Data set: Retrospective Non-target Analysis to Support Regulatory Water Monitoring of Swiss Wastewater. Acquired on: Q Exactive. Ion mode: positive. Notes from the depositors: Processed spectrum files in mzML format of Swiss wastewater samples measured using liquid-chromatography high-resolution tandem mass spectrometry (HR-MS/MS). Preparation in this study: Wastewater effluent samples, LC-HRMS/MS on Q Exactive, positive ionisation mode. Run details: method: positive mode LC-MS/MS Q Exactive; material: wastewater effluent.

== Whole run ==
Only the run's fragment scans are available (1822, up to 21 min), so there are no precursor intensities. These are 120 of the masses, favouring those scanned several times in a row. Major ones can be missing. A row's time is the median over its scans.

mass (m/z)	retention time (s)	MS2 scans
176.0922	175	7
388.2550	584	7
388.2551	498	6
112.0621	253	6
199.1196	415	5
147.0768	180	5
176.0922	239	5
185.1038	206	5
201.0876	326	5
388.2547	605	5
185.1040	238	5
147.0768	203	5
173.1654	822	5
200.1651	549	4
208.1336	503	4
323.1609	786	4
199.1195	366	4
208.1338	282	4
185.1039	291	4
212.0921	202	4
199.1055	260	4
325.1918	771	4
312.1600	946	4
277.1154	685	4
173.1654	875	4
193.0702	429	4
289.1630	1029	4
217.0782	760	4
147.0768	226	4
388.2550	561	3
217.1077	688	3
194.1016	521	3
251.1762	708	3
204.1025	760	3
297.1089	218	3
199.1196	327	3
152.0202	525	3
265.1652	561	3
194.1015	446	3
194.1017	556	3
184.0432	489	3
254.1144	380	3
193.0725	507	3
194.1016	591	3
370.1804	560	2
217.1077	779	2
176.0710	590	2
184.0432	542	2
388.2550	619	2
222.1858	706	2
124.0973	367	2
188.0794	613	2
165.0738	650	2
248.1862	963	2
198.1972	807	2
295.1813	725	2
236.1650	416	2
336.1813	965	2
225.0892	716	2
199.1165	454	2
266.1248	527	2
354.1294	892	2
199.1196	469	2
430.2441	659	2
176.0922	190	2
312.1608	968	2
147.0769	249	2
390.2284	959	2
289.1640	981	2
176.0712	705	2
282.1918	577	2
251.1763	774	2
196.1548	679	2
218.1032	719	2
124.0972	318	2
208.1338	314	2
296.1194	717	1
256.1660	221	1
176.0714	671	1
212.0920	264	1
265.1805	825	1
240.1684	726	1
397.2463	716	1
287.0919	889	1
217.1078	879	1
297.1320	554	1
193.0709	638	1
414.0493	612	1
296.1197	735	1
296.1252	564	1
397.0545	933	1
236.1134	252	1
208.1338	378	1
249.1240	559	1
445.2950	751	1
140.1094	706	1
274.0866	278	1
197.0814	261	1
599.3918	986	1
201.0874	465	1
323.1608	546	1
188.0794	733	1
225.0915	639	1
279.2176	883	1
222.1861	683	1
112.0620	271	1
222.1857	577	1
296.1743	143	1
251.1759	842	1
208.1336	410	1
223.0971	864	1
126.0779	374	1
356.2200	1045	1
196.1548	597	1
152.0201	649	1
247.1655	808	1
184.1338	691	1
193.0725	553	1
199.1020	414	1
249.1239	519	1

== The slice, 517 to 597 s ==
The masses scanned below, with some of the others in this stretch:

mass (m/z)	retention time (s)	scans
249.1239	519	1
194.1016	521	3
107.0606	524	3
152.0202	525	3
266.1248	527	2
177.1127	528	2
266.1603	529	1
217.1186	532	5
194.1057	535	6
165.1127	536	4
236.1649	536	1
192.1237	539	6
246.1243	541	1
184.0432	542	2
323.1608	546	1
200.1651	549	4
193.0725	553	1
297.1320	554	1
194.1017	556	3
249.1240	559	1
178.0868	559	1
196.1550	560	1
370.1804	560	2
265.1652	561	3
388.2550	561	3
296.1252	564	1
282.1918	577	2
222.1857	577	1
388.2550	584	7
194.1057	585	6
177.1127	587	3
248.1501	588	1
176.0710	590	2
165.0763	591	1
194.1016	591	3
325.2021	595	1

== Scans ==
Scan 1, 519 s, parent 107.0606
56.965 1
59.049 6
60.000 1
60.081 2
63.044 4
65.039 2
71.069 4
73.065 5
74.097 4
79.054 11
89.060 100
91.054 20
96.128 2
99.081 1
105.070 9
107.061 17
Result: Fragments with one fitting formula: 79.054 C6H7+.

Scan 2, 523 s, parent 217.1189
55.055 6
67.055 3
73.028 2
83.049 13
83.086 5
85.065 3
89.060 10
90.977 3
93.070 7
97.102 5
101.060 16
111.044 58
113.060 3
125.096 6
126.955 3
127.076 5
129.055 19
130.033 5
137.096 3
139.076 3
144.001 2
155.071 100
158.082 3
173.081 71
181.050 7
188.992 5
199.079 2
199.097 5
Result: Fragments with one fitting formula: 173.081 C8H13O4+, 155.071 C8H11O3+, 129.055 C6H9O3+, 125.096 C8H13O+, 111.044 C6H7O2+, 101.060 C5H9O2+, 97.102 C7H13+, 93.070 C7H9+, 89.060 C4H9O2+, 83.086 C6H11+, 83.049 C5H7O+, 55.055 C4H7+.

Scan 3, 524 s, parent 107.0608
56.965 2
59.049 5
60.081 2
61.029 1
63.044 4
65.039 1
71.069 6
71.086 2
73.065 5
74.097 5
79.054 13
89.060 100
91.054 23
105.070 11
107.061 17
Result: Fragments with one fitting formula: 79.054 C6H7+.

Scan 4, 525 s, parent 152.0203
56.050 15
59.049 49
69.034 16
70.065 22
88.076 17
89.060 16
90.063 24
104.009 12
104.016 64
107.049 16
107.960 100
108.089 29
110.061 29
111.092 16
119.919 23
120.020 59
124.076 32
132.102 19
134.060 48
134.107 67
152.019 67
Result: Ion formula probably C4H10NOS2+. A better scan would help confirm this.

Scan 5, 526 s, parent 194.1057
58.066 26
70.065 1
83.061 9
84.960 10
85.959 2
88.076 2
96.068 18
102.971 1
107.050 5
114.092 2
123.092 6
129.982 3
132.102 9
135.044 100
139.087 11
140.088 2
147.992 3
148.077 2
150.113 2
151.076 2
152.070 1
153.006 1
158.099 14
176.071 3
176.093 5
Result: Fragments with one fitting formula: 139.087 C7H11N2O+, 123.092 C7H11N2+, 83.061 C4H7N2+, 58.066 C3H8N+.

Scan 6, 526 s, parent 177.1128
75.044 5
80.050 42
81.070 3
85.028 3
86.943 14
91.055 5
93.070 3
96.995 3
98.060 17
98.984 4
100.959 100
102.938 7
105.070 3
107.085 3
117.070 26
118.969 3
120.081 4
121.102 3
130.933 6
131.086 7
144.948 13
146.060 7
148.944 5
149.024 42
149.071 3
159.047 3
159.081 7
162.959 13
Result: Fragments with one fitting formula: 98.060 C5H8NO+, 80.050 C5H6N+.

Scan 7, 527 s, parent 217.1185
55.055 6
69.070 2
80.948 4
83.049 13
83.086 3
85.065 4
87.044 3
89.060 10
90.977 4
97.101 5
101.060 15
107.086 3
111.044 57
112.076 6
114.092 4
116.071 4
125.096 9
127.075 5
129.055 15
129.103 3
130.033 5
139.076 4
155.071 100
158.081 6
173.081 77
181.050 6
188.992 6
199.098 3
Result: Fragments with one fitting formula: 173.081 C8H13O4+, 158.081 C7H12NO3+, 155.071 C8H11O3+, 129.055 C6H9O3+, 127.075 C7H11O2+, 125.096 C8H13O+, 112.076 C6H10NO+, 111.044 C6H7O2+, 101.060 C5H9O2+, 97.101 C7H13+, 89.060 C4H9O2+, 83.049 C5H7O+, 55.055 C4H7+. Ranked ion formulas (unconfirmed): C9H17N2O4+ 0.47.

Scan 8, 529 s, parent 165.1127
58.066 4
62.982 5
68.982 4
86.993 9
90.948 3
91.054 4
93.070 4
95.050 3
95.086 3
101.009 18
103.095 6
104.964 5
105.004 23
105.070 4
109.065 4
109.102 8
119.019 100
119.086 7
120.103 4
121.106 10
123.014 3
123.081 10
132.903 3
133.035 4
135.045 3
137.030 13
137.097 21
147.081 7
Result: Not annotated.

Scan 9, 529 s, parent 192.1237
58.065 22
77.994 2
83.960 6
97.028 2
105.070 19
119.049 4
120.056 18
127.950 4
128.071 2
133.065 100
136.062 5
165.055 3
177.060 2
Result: Ion formula probably C8H18NO4+. The call may need more than this one scan.

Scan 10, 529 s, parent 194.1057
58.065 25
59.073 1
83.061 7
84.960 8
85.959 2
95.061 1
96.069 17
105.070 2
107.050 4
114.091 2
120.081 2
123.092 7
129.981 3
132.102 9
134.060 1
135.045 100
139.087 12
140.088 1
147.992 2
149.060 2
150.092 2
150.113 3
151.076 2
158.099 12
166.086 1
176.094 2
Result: Fragments with one fitting formula: 139.087 C7H11N2O+, 123.092 C7H11N2+, 83.061 C4H7N2+, 58.065 C3H8N+.

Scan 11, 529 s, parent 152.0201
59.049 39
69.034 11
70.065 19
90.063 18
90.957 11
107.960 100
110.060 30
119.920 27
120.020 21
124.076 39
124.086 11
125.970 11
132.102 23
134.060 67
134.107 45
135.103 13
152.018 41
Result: Ion formula probably C4H10NOS2+. A better scan would help confirm this.

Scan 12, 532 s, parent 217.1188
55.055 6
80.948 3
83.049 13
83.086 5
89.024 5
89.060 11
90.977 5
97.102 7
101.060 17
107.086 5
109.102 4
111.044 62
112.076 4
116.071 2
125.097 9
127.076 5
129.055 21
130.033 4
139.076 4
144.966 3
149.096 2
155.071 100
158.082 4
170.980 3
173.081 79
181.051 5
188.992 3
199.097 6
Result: Fragments with one fitting formula: 173.081 C8H13O4+, 155.071 C8H11O3+, 129.055 C6H9O3+, 127.076 C7H11O2+, 125.097 C8H13O+, 111.044 C6H7O2+, 107.086 C8H11+, 101.060 C5H9O2+, 97.102 C7H13+, 89.060 C4H9O2+, 89.024 C3H5O3+, 83.086 C6H11+, 83.049 C5H7O+, 55.055 C4H7+.

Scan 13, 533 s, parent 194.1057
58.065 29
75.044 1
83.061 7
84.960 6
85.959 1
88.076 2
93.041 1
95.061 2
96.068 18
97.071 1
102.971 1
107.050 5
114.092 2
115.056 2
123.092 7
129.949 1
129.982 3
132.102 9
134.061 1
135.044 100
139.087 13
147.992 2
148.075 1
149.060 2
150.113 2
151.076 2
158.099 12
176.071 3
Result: Fragments with one fitting formula: 139.087 C7H11N2O+, 123.092 C7H11N2+, 83.061 C4H7N2+, 58.065 C3H8N+.

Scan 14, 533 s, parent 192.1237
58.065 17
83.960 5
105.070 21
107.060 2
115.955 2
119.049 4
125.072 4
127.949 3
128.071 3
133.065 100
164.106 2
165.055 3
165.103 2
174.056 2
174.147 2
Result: Ion formula probably C8H18NO4+. The call may need more than this one scan.

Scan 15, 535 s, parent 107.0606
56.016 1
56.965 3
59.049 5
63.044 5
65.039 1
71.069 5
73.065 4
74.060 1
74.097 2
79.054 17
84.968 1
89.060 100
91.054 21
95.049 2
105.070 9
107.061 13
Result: Ion formula probably C6H7N2+. The call may need more than this one scan. Some main peaks are unassigned, so the spectrum may be mixed.

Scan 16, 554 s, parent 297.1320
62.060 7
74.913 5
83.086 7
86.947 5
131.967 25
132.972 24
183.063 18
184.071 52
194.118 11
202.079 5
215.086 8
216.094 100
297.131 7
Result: Fragments with one fitting formula: 83.086 C6H11+, 62.060 C2H8NO+.

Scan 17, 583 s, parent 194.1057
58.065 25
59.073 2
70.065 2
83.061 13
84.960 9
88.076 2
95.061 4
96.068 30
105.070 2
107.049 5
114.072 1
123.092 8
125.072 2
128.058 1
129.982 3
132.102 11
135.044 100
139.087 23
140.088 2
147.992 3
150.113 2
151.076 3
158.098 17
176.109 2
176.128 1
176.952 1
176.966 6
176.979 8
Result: Fragments with one fitting formula: 139.087 C7H11N2O+, 123.092 C7H11N2+, 83.061 C4H7N2+, 58.065 C3H8N+.

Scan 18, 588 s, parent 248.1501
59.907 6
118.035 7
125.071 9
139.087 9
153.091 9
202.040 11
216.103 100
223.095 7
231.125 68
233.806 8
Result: Fragments with one fitting formula: 139.087 C7H11N2O+, 125.071 C6H9N2O+.

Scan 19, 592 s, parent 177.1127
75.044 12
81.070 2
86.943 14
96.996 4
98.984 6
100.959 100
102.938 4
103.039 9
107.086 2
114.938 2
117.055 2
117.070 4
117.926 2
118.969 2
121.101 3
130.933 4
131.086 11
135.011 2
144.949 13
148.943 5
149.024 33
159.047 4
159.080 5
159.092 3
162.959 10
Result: Ion formula probably C8H17O4+. The call may need more than this one scan. Some main peaks are unassigned, so the spectrum may be mixed.

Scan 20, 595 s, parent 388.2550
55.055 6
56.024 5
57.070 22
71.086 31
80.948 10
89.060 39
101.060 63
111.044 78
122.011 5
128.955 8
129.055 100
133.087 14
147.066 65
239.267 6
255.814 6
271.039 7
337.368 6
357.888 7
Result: Probably not a sample metabolite as such: magnesium adduct ion, MgC18H38NO6+. Estimated probability 0.58.

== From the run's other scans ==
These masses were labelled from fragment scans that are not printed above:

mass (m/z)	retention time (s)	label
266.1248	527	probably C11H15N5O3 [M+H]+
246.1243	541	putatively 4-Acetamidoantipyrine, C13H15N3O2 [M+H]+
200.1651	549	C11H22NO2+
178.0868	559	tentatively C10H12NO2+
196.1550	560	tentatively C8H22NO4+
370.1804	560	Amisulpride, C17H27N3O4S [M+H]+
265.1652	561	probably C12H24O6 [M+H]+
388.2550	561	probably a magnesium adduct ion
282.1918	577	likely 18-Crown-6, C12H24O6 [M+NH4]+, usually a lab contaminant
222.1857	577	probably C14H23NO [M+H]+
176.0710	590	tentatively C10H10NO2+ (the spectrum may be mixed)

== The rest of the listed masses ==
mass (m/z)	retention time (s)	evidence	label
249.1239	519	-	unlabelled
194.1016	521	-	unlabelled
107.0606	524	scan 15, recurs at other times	tentatively C6H7N2+ (the spectrum may be mixed) (perhaps background, or a peak's tail)
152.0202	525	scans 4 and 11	tentatively C4H10NOS2+
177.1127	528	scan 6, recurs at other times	unlabelled (perhaps background, or a peak's tail)
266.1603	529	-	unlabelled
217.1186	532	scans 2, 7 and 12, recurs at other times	unlabelled (perhaps background, or a peak's tail)
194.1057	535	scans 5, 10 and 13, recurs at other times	unlabelled (perhaps background, or a peak's tail)
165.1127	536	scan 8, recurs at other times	unlabelled (perhaps background, or a peak's tail)
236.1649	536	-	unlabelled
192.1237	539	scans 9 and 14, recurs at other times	tentatively C8H18NO4+ (perhaps background, or a peak's tail)
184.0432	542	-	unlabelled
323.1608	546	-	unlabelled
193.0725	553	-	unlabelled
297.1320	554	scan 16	unlabelled
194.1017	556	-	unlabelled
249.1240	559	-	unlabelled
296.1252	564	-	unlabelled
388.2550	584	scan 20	probably a magnesium adduct ion
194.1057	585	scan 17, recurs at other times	unlabelled (perhaps background, or a peak's tail)
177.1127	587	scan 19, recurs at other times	tentatively C8H17O4+ (the spectrum may be mixed) (perhaps background, or a peak's tail)
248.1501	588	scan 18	unlabelled
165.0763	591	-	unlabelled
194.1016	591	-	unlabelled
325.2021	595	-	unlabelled